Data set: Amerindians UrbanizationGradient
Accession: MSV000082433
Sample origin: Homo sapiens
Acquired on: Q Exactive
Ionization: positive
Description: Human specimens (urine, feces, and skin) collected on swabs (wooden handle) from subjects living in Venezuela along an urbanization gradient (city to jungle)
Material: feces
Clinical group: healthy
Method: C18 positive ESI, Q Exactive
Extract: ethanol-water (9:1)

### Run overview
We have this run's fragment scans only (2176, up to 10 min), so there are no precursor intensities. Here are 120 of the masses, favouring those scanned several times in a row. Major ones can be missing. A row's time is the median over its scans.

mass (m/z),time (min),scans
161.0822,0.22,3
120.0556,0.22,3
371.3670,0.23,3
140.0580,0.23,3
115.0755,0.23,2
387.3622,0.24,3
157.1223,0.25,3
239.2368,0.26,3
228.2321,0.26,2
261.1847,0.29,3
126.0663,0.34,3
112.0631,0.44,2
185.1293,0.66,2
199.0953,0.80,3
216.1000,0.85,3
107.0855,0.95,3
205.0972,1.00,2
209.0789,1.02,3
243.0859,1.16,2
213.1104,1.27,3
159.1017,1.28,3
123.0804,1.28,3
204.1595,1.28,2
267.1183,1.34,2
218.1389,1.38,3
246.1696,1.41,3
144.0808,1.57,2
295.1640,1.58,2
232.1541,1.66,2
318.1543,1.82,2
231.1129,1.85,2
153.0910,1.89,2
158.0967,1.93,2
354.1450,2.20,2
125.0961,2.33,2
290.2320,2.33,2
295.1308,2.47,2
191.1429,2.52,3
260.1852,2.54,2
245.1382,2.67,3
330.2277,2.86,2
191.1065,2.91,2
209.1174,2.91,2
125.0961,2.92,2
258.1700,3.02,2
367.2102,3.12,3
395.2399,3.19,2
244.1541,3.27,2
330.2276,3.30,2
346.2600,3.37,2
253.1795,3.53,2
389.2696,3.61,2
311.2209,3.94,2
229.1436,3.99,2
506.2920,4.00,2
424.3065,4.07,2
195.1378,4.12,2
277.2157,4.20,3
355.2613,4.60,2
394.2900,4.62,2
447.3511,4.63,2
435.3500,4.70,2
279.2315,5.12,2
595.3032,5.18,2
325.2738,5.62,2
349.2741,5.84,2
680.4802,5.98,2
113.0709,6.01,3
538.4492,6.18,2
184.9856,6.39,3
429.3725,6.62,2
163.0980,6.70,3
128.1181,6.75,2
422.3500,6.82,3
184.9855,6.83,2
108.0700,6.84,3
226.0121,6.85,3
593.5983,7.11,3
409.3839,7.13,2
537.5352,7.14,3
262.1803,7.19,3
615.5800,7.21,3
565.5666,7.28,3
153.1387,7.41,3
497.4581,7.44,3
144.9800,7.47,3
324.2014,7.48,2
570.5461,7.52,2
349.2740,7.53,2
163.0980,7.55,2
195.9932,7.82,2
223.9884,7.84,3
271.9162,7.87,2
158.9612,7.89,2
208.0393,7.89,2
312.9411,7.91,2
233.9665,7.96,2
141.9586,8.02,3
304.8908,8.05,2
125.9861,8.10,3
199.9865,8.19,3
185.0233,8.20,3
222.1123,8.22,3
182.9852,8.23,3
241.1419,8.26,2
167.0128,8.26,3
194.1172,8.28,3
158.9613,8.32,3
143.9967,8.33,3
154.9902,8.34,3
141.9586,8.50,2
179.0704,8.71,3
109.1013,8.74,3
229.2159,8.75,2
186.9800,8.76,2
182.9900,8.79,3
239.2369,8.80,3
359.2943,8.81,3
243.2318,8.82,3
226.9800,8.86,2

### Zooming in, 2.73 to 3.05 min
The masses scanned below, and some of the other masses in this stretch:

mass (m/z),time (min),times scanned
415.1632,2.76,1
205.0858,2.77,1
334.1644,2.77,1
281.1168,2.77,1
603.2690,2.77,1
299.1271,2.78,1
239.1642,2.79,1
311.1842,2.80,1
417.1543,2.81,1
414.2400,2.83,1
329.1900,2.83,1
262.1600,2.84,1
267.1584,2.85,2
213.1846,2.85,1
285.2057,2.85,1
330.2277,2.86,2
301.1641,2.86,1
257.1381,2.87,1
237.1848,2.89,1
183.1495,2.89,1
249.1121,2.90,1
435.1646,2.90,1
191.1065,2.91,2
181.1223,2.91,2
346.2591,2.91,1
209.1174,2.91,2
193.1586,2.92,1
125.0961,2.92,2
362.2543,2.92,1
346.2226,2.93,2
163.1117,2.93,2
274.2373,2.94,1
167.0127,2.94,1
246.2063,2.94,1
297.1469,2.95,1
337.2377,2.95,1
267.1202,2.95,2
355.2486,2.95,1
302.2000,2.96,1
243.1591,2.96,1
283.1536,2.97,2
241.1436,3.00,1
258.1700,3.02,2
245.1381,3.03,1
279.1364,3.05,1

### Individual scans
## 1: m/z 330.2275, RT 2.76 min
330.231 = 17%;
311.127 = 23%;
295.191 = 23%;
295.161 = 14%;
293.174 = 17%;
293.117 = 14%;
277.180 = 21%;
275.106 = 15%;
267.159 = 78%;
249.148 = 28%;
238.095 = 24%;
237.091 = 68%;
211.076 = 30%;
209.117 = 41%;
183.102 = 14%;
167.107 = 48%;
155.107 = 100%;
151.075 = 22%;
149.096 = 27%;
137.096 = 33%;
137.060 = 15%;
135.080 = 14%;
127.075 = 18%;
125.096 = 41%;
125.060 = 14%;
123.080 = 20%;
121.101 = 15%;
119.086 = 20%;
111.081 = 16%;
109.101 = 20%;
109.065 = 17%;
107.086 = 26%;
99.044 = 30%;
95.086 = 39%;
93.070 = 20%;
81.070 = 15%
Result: Ion C17H32NO5+, likely [M+NH4]+ of C17H28O5; structure open. Confidence 0.82.
Peaks:
  81.070 = C6H9+
  93.070 = C7H9+
  95.086 = C7H11+
  99.044 = C5H7O2+
  107.086 = C8H11+
  109.065 = C7H9O+
  109.101 = C8H13+
  111.081 = C7H11O+
  119.086 = C9H11+
  123.080 = C8H11O+
  125.060 = C7H9O2+
  127.075 = C7H11O2+
  135.080 = C9H11O+
  137.060 = C8H9O2+
  137.096 = C9H13O+ loss of C8H19NO4
  149.096 = C10H13O+
  151.075 = C9H11O2+
  155.107 = C9H15O2+ loss of C8H17NO3
  167.107 = C10H15O2+ loss of C7H17NO3
  183.102 = C10H15O3+ loss of C7H17NO2
  249.148 = C15H21O3+
  267.159 = C15H23O4+
  277.180 = C17H25O3+ loss of 2 H2O + NH3
  295.191 = C17H27O4+ loss of H2O + NH3
  330.231 = C17H32NO5+ (precursor)
Candidates for C17H28O5 [M+NH4]+, with the chance of each:
  14% Arteether, CCOC1OC2OC3(C)CCC4C(C)CCC(C1C)C24OO3
  86% other

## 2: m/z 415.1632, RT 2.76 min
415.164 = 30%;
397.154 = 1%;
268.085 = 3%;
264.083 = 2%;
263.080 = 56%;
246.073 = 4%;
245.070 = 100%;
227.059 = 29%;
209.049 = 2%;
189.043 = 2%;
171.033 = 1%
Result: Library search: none. Candidate ion formulas, none certain: C16H33O8P2+, score 0.31.

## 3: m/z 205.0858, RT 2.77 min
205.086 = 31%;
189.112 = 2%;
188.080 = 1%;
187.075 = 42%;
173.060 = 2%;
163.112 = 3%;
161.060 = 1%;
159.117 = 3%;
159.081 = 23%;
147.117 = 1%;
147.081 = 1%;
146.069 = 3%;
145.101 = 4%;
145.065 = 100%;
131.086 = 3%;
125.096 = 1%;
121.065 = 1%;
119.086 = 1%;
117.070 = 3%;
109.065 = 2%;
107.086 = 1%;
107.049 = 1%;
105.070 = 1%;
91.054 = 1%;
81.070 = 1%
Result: Ion formula C12H13O3+; adduct and structure open. Confidence 1.00.
Peaks:
  145.065 = C10H9O+ loss of C2H4O2
  159.081 = C11H11O+ loss of CH2O2
  187.075 = C12H11O2+ loss of H2O
  205.086 = C12H13O3+ (precursor)

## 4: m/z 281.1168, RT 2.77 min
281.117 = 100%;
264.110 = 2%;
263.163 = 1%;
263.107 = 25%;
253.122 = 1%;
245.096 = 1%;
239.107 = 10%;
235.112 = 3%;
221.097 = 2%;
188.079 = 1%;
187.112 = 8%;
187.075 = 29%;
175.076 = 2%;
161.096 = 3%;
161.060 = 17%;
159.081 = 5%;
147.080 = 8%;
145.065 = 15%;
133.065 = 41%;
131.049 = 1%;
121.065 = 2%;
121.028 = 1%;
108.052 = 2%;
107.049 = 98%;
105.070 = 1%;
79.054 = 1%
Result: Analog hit: Enterodiol | OCC(Cc1cccc(O)c1)C(CO)Cc1cccc(O)c1 | [M+H-H2O]+ | delta -4.0313 | -H4. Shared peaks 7, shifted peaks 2. That gives C18H17O3+. Treat the relationship as a lead only.
Peaks:
  79.054 = C6H7+
  105.070 = C8H9+ loss of C10H8O3
  107.049 = C7H7O+ loss of C11H10O2
  121.065 = C8H9O+ loss of C10H8O2
  131.049 = C9H7O+ loss of C9H10O2
  133.065 = C9H9O+ loss of C9H8O2
  145.065 = C10H9O+ loss of C8H8O2
  147.080 = C10H11O+ loss of C8H6O2
  159.081 = C11H11O+ loss of C7H6O2
  161.096 = C11H13O+ loss of C7H4O2
  263.107 = C18H15O2+ loss of H2O
  281.117 = C18H17O3+ (precursor)

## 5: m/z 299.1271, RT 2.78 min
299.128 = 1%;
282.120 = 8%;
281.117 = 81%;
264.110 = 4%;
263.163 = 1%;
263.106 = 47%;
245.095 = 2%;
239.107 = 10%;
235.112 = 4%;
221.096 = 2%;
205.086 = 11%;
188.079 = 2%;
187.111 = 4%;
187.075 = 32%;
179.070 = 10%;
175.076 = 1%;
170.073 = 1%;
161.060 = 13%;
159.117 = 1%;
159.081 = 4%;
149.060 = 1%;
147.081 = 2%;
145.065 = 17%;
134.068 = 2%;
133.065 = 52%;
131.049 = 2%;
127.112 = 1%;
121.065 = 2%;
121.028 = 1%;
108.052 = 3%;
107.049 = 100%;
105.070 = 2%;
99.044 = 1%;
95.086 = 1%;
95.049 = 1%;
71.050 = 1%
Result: C18H18O4, seen as [M+H]+. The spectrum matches Enterolactone, O=C1OCC(Cc2cccc(O)c2)C1Cc1cccc(O)c1 (MSI level 2). (Lignans, neolignans and related compounds / Furanoid lignans).
Peaks:
  107.049 = C7H7O+ loss of C11H12O3
  133.065 = C9H9O+ loss of C9H10O3
  145.065 = C10H9O+ loss of C8H10O3
  149.060 = C9H9O2+ loss of C9H10O2
  159.081 = C11H11O+ loss of C7H8O3
  161.060 = C10H9O2+ loss of C8H10O2
  179.070 = C10H11O3+ loss of C8H8O
  187.075 = C12H11O2+ loss of C6H8O2
  205.086 = C12H13O3+ loss of C6H6O
  235.112 = C17H15O+ loss of CH2O2 + H2O
  239.107 = C16H15O2+ loss of C2H4O2
  263.106 = C18H15O2+ loss of 2 H2O
  281.117 = C18H17O3+ loss of H2O
  299.128 = C18H19O4+ (precursor)

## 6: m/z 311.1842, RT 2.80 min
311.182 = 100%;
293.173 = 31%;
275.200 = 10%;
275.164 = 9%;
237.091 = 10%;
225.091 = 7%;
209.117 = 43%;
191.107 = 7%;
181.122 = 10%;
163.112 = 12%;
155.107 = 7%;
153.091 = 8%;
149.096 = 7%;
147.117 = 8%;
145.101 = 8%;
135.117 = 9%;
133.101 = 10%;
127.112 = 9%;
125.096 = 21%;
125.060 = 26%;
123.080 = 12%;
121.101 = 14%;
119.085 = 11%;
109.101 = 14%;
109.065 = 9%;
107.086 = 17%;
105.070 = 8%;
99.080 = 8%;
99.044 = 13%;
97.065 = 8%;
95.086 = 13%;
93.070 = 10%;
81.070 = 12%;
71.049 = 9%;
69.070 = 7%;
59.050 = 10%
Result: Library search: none. Candidate ion formulas, none certain: C15H28NaO5+, score 0.14. Precursor loses H2O to 293.173, 2 H2O to 275.164. Small ions: 147.117 C11H15+, 145.101 C11H13+, 119.085 C9H11+, 109.101 C8H13+, 107.086 C8H11+, 105.070 C8H9+, 95.086 C7H11+, 93.070 C7H9+, 81.070 C6H9+, 69.070 C5H9+, 59.050 C3H7O+.

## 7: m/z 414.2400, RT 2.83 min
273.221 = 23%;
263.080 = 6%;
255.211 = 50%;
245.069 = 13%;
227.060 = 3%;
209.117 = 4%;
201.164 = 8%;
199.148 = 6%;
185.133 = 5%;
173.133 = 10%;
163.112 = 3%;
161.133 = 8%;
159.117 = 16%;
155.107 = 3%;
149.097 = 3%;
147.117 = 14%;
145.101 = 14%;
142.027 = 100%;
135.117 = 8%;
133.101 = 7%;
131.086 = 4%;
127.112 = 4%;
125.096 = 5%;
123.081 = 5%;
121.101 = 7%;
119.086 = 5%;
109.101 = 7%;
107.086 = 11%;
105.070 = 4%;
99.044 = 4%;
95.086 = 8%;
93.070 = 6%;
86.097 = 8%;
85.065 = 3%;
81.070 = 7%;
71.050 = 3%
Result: Level 3: related to the [M+H]+ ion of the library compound, CC12CCC3C(CC=C4CC(OP(=O)(O)OCCN)CCC43C)C1CCC2=O, with +H2 (+2.0157 Da). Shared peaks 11, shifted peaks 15. So [M+H]+ of C21H36NO5P. The link is tentative.
Peaks:
  81.070 = C6H9+
  93.070 = C7H9+
  95.086 = C7H11+
  105.070 = C8H9+
  107.086 = C8H11+
  109.101 = C8H13+
  119.086 = C9H11+
  131.086 = C10H11+
  142.027 = C2H9NO4P+
  145.101 = C11H13+
  147.117 = C11H15+
  149.097 = C10H13O+
  159.117 = C12H15+
  161.133 = C12H17+
  163.112 = C11H15O+
  173.133 = C13H17+
  185.133 = C14H17+
  199.148 = C15H19+
  201.164 = C15H21+
  255.211 = C19H27+
  273.221 = C19H29O+ loss of C2H8NO4P

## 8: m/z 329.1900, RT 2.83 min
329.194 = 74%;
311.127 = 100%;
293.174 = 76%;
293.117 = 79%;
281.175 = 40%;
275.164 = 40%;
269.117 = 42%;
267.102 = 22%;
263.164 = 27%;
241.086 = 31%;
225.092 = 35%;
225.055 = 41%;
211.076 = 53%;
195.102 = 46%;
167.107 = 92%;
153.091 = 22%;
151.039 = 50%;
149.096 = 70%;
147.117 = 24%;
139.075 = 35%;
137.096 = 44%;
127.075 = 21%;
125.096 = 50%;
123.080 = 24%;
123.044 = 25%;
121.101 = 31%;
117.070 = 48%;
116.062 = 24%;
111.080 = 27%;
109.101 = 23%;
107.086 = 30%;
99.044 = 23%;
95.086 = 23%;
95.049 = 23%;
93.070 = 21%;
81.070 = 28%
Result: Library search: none. No formula scored well. Small ions: 147.117 C11H15+, 117.070 C9H9+, 109.101 C8H13+, 107.086 C8H11+, 95.086 C7H11+, 93.070 C7H9+, 81.070 C6H9+.

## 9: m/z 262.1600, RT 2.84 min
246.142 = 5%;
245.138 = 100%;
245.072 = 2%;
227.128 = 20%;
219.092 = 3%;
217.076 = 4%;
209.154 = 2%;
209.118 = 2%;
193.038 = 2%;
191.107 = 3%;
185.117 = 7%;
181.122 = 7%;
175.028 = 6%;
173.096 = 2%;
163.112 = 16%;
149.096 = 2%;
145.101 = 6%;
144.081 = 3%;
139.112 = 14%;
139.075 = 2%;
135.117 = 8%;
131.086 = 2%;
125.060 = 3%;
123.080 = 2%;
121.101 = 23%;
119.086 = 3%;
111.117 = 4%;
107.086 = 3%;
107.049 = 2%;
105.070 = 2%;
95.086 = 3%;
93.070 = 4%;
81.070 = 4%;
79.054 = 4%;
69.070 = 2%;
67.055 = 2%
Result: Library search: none. No formula scored well.

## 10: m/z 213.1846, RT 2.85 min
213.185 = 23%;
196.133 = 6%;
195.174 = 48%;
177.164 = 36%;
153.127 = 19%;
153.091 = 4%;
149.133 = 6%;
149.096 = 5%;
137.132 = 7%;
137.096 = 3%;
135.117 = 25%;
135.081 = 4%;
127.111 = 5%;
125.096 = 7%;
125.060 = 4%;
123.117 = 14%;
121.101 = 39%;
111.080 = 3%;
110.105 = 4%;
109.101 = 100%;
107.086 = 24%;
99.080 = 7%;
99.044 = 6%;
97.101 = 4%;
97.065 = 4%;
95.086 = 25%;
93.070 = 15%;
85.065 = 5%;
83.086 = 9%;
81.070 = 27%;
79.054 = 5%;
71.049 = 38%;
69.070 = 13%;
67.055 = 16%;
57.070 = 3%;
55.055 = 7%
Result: Ion C13H25O2+, likely [M+H]+ of C13H24O2; structure open. Confidence 0.94.
Peaks:
  55.055 = C4H7+ loss of C9H18O2
  67.055 = C5H7+ loss of C8H18O2
  69.070 = C5H9+ loss of C8H16O2
  71.049 = C4H7O+ loss of C9H18O
  79.054 = C6H7+
  81.070 = C6H9+ loss of C7H16O2
  83.086 = C6H11+ loss of C7H14O2
  85.065 = C5H9O+ loss of C8H16O
  93.070 = C7H9+
  95.086 = C7H11+ loss of C6H14O2
  99.044 = C5H7O2+ loss of C8H18
  99.080 = C6H11O+ loss of C7H14O
  107.086 = C8H11+
  109.101 = C8H13+ loss of C5H12O2
  123.117 = C9H15+ loss of C4H10O2
  127.111 = C8H15O+ loss of C5H10O
  137.132 = C10H17+ loss of C3H8O2
  149.133 = C11H17+
  153.127 = C10H17O+ loss of C3H8O
  177.164 = C13H21+ loss of 2 H2O
  195.174 = C13H23O+ loss of H2O
  213.185 = C13H25O2+ (precursor)

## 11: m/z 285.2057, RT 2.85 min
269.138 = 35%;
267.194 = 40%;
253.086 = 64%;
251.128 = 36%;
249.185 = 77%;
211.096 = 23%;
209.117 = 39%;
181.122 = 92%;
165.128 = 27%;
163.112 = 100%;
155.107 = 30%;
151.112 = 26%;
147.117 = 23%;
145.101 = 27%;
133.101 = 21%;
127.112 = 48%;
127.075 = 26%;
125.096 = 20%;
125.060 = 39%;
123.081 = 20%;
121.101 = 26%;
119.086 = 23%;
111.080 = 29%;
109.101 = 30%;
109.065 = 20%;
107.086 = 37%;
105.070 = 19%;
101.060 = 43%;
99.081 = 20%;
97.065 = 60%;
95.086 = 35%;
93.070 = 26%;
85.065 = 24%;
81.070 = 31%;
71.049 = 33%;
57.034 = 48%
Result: Ion formula C16H29O4+; adduct and structure open. Confidence 0.93.
Peaks:
  57.034 = C3H5O+
  71.049 = C4H7O+
  81.070 = C6H9+
  85.065 = C5H9O+
  93.070 = C7H9+ loss of C9H20O4
  95.086 = C7H11+ loss of C9H18O4
  97.065 = C6H9O+ loss of C10H20O3
  99.081 = C6H11O+ loss of C10H18O3
  101.060 = C5H9O2+ loss of C11H20O2
  105.070 = C8H9+
  107.086 = C8H11+ loss of C8H18O4
  109.065 = C7H9O+ loss of C9H20O3
  109.101 = C8H13+ loss of C8H16O4
  111.080 = C7H11O+ loss of C9H18O3
  119.086 = C9H11+
  123.081 = C8H11O+ loss of C8H18O3
  125.060 = C7H9O2+ loss of C9H20O2
  127.075 = C7H11O2+ loss of C9H18O2
  127.112 = C8H15O+ loss of C8H14O3
  145.101 = C11H13+
  147.117 = C11H15+
  151.112 = C10H15O+ loss of C6H14O3
  155.107 = C9H15O2+ loss of C7H14O2
  165.128 = C11H17O+ loss of C5H12O3
  181.122 = C11H17O2+ loss of C5H12O2
  249.185 = C16H25O2+ loss of 2 H2O
  267.194 = C16H27O3+ loss of H2O

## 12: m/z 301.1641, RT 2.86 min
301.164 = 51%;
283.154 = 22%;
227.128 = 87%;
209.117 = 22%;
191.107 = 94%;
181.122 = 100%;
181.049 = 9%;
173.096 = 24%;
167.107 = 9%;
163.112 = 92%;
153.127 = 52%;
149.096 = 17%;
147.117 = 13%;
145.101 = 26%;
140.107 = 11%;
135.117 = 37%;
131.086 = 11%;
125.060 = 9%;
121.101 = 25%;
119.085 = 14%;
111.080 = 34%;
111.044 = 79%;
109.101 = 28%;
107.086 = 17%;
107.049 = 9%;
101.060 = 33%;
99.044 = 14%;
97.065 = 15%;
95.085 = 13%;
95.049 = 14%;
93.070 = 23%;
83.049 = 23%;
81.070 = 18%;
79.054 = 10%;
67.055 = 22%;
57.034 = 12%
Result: Ion formula probably C15H25O6+. Confidence 0.88.
Peaks:
  57.034 = C3H5O+
  67.055 = C5H7+
  79.054 = C6H7+
  81.070 = C6H9+
  83.049 = C5H7O+
  93.070 = C7H9+
  95.049 = C6H7O+
  95.085 = C7H11+
  97.065 = C6H9O+
  99.044 = C5H7O2+
  101.060 = C5H9O2+
  107.049 = C7H7O+ loss of C8H18O5
  107.086 = C8H11+ loss of C7H14O6
  109.101 = C8H13+ loss of C7H12O6
  111.044 = C6H7O2+ loss of C9H18O4
  111.080 = C7H11O+ loss of C8H14O5
  119.085 = C9H11+ loss of C6H14O6
  125.060 = C7H9O2+ loss of C8H16O4
  131.086 = C10H11+
  145.101 = C11H13+
  147.117 = C11H15+ loss of C4H10O6
  149.096 = C10H13O+ loss of C5H12O5
  153.127 = C10H17O+ loss of C5H8O5
  163.112 = C11H15O+ loss of C4H10O5
  167.107 = C10H15O2+ loss of C5H10O4
  173.096 = C12H13O+
  181.122 = C11H17O2+ loss of C4H8O4
  191.107 = C12H15O2+
  209.117 = C12H17O3+ loss of C3H8O3
  227.128 = C12H19O4+ loss of C3H6O2
  283.154 = C15H23O5+ loss of H2O
  301.164 = C15H25O6+ (precursor)

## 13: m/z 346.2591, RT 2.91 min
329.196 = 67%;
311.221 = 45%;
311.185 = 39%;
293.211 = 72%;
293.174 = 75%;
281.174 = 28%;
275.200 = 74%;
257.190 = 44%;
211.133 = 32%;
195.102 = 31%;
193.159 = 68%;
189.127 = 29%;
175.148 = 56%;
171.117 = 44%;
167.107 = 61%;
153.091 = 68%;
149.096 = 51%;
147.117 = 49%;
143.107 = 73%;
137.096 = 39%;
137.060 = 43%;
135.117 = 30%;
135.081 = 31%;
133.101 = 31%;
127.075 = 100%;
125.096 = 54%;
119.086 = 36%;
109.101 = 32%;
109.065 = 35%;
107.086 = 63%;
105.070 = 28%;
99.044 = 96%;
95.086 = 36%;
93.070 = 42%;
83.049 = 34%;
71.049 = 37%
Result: Ion C18H36NO5+, likely [M+NH4]+ of C18H32O5; structure open. Confidence 0.88.
Peaks:
  71.049 = C4H7O+
  83.049 = C5H7O+
  93.070 = C7H9+
  95.086 = C7H11+
  99.044 = C5H7O2+
  105.070 = C8H9+
  107.086 = C8H11+
  109.065 = C7H9O+
  109.101 = C8H13+
  119.086 = C9H11+
  127.075 = C7H11O2+
  135.081 = C9H11O+
  137.060 = C8H9O2+
  137.096 = C9H13O+
  143.107 = C8H15O2+
  147.117 = C11H15+
  149.096 = C10H13O+
  153.091 = C9H13O2+
  167.107 = C10H15O2+
  171.117 = C13H15+
  175.148 = C13H19+
  189.127 = C13H17O+
  257.190 = C18H25O+
  275.200 = C18H27O2+
  293.211 = C18H29O3+ loss of 2 H2O + NH3
  311.221 = C18H31O4+ loss of H2O + NH3

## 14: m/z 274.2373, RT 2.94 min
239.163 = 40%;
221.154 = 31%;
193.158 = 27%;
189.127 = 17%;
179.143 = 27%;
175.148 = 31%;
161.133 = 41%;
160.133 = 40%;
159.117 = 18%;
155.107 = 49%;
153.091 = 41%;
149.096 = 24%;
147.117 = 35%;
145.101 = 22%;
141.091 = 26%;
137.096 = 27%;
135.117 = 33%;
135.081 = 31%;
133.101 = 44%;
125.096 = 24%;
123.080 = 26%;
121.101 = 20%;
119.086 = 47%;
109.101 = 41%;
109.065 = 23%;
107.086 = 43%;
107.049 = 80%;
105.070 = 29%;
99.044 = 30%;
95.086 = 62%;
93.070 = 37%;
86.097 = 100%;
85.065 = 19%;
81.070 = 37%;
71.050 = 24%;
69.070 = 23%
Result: Ion formula probably C15H32NO3+. Another ion of the same compound would help confirm this. Confidence 0.76.
Peaks:
  69.070 = C5H9+
  71.050 = C4H7O+
  81.070 = C6H9+
  85.065 = C5H9O+ loss of C10H23NO2
  86.097 = C5H12N+ loss of C10H20O3
  93.070 = C7H9+
  95.086 = C7H11+
  99.044 = C5H7O2+
  105.070 = C8H9+
  107.049 = C7H7O+
  107.086 = C8H11+
  109.065 = C7H9O+
  109.101 = C8H13+
  119.086 = C9H11+
  123.080 = C8H11O+
  135.081 = C9H11O+
  137.096 = C9H13O+
  141.091 = C8H13O2+
  145.101 = C11H13+
  147.117 = C11H15+
  149.096 = C10H13O+
  160.133 = C8H18NO2+ loss of C7H14O
  161.133 = C12H17+
  175.148 = C13H19+
  179.143 = C12H19O+
  193.158 = C13H21O+

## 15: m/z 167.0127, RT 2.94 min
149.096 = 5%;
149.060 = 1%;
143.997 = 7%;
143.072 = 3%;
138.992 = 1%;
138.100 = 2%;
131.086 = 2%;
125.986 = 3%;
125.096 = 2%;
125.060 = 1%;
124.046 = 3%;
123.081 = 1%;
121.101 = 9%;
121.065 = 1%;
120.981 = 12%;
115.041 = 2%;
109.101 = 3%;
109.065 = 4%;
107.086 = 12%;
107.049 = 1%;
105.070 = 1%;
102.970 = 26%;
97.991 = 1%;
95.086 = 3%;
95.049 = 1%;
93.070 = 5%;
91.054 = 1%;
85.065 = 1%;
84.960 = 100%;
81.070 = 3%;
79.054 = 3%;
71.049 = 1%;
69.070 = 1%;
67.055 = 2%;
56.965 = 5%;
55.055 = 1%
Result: Reads as inorganic or metal-containing ion. Confidence 0.80.

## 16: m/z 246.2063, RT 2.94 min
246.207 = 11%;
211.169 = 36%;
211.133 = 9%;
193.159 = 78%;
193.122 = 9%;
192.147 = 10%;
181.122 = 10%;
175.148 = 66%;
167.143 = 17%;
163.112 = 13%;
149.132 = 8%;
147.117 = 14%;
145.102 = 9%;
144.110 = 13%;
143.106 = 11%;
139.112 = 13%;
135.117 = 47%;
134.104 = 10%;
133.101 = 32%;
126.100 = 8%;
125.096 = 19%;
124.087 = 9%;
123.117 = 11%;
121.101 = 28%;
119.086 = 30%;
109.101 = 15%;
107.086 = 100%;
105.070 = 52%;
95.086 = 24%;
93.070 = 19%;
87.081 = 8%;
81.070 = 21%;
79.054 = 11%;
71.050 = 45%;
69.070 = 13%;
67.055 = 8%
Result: Ion C13H28NO3+, likely [M+NH4]+ of C13H24O3; structure open. Confidence 0.94.
Peaks:
  67.055 = C5H7+
  69.070 = C5H9+ loss of C8H19NO3
  71.050 = C4H7O+ loss of C9H21NO2
  79.054 = C6H7+
  81.070 = C6H9+
  87.081 = C5H11O+ loss of C8H17NO2
  93.070 = C7H9+
  95.086 = C7H11+
  105.070 = C8H9+
  107.086 = C8H11+
  109.101 = C8H13+
  119.086 = C9H11+
  123.117 = C9H15+
  143.106 = C8H15O2+ loss of C5H13NO
  147.117 = C11H15+
  149.132 = C11H17+
  167.143 = C11H19O+
  175.148 = C13H19+
  193.159 = C13H21O+ loss of 2 H2O + NH3
  211.169 = C13H23O2+ loss of H2O + NH3
  246.207 = C13H28NO3+ (precursor)

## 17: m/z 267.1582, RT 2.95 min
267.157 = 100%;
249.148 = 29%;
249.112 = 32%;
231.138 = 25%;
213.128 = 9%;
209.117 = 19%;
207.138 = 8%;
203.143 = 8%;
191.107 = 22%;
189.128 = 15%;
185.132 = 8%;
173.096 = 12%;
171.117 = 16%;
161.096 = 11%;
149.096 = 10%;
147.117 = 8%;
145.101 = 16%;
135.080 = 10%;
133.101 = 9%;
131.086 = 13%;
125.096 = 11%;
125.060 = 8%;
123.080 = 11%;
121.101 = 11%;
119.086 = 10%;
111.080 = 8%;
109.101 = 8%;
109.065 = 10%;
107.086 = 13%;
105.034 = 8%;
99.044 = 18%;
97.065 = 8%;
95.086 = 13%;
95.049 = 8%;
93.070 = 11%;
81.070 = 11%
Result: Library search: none. No formula scored well. Precursor loses H2O to 249.148, 2 H2O to 231.138, 3 H2O to 213.128, C2H4O2 to 207.138. Small ions: 147.117 C11H15+, 145.101 C11H13+, 131.086 C10H11+, 119.086 C9H11+, 109.101 C8H13+, 107.086 C8H11+, 95.086 C7H11+, 93.070 C7H9+, 81.070 C6H9+.

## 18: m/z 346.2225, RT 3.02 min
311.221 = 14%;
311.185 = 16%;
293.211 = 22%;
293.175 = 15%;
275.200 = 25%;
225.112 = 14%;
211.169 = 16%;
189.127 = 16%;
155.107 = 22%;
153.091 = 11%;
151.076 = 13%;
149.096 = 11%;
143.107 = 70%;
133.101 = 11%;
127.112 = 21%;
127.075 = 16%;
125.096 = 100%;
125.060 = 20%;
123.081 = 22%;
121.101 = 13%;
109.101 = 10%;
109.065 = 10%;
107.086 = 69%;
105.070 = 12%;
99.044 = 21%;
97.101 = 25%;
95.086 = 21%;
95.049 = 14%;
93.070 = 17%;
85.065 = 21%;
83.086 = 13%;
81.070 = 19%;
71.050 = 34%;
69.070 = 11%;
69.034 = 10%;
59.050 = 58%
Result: Ion C17H32NO6+, likely [M+NH4]+ of C17H28O6; structure open. Confidence 0.85.
Peaks:
  59.050 = C3H7O+
  69.034 = C4H5O+
  69.070 = C5H9+
  71.050 = C4H7O+
  81.070 = C6H9+
  83.086 = C6H11+
  85.065 = C5H9O+
  93.070 = C7H9+
  95.049 = C6H7O+
  95.086 = C7H11+
  97.101 = C7H13+
  99.044 = C5H7O2+
  105.070 = C8H9+
  107.086 = C8H11+
  109.065 = C7H9O+
  109.101 = C8H13+
  123.081 = C8H11O+
  125.060 = C7H9O2+
  127.075 = C7H11O2+
  127.112 = C8H15O+
  143.107 = C8H15O2+
  149.096 = C10H13O+
  151.076 = C9H11O2+
  153.091 = C9H13O2+ loss of C8H19NO4
  155.107 = C9H15O2+ loss of C8H17NO4
  189.127 = C13H17O+
  211.169 = C13H23O2+ loss of C4H9NO4
  293.175 = C17H25O4+ loss of 2 H2O + NH3
  311.185 = C17H27O5+ loss of H2O + NH3

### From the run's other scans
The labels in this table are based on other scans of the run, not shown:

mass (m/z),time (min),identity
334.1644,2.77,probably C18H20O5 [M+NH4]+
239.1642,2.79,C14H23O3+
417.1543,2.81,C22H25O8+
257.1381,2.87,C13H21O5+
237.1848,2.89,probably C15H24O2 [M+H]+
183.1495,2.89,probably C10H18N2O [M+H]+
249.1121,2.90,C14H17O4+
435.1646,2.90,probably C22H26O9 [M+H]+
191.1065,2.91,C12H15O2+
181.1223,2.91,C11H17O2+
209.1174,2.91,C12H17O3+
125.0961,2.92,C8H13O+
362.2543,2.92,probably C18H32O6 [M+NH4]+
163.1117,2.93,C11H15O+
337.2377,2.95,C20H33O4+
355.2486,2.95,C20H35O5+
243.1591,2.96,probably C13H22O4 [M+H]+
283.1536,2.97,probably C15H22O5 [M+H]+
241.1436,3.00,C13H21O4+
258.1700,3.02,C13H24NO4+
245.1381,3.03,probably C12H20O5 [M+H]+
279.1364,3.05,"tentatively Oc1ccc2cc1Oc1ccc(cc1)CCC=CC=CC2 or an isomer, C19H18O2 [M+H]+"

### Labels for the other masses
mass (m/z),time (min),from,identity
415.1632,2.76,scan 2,unknown
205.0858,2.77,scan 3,C12H13O3+
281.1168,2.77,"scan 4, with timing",probably [M+H-H2O]+ of the molecule that gives 299.1271 (putatively Enterolactone)
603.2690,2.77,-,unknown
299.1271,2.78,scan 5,"putatively Enterolactone, C18H18O4 [M+H]+"
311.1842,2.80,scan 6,unknown
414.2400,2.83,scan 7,probably C21H36NO5P [M+H]+
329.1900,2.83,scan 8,unknown
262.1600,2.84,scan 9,unknown
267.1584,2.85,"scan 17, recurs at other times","unknown (perhaps background, or a peak's tail)"
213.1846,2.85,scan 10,probably C13H24O2 [M+H]+
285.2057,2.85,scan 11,C16H29O4+
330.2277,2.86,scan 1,probably C17H28O5 [M+NH4]+
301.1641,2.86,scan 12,tentatively C15H25O6+
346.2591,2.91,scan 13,probably C18H32O5 [M+NH4]+
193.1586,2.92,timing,probably [M+H-2H2O]+ of the molecule that gives 246.2063 (C13H24O3)
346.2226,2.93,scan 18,probably C17H28O6 [M+NH4]+
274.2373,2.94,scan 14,tentatively C15H32NO3+
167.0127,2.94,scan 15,probably an inorganic or metal-containing ion
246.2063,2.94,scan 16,probably C13H24O3 [M+NH4]+
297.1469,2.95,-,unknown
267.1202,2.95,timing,probably [M+Na]+ of the molecule that gives 245.1381 (C12H20O5)
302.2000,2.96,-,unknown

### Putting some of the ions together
- At 2.78 min, 2 masses probably come from one molecule, putatively Enterolactone (C18H18O4): 299.1271 [M+H]+ and 281.1168 [M+H-H2O]+.
- At 2.94 min, 2 masses probably come from one molecule, C13H24O3: 246.2063 [M+NH4]+ and 193.1586 [M+H-2H2O]+.
- At 3.03 min, 2 masses probably come from one molecule, C12H20O5: 245.1381 [M+H]+ and 267.1202 [M+Na]+.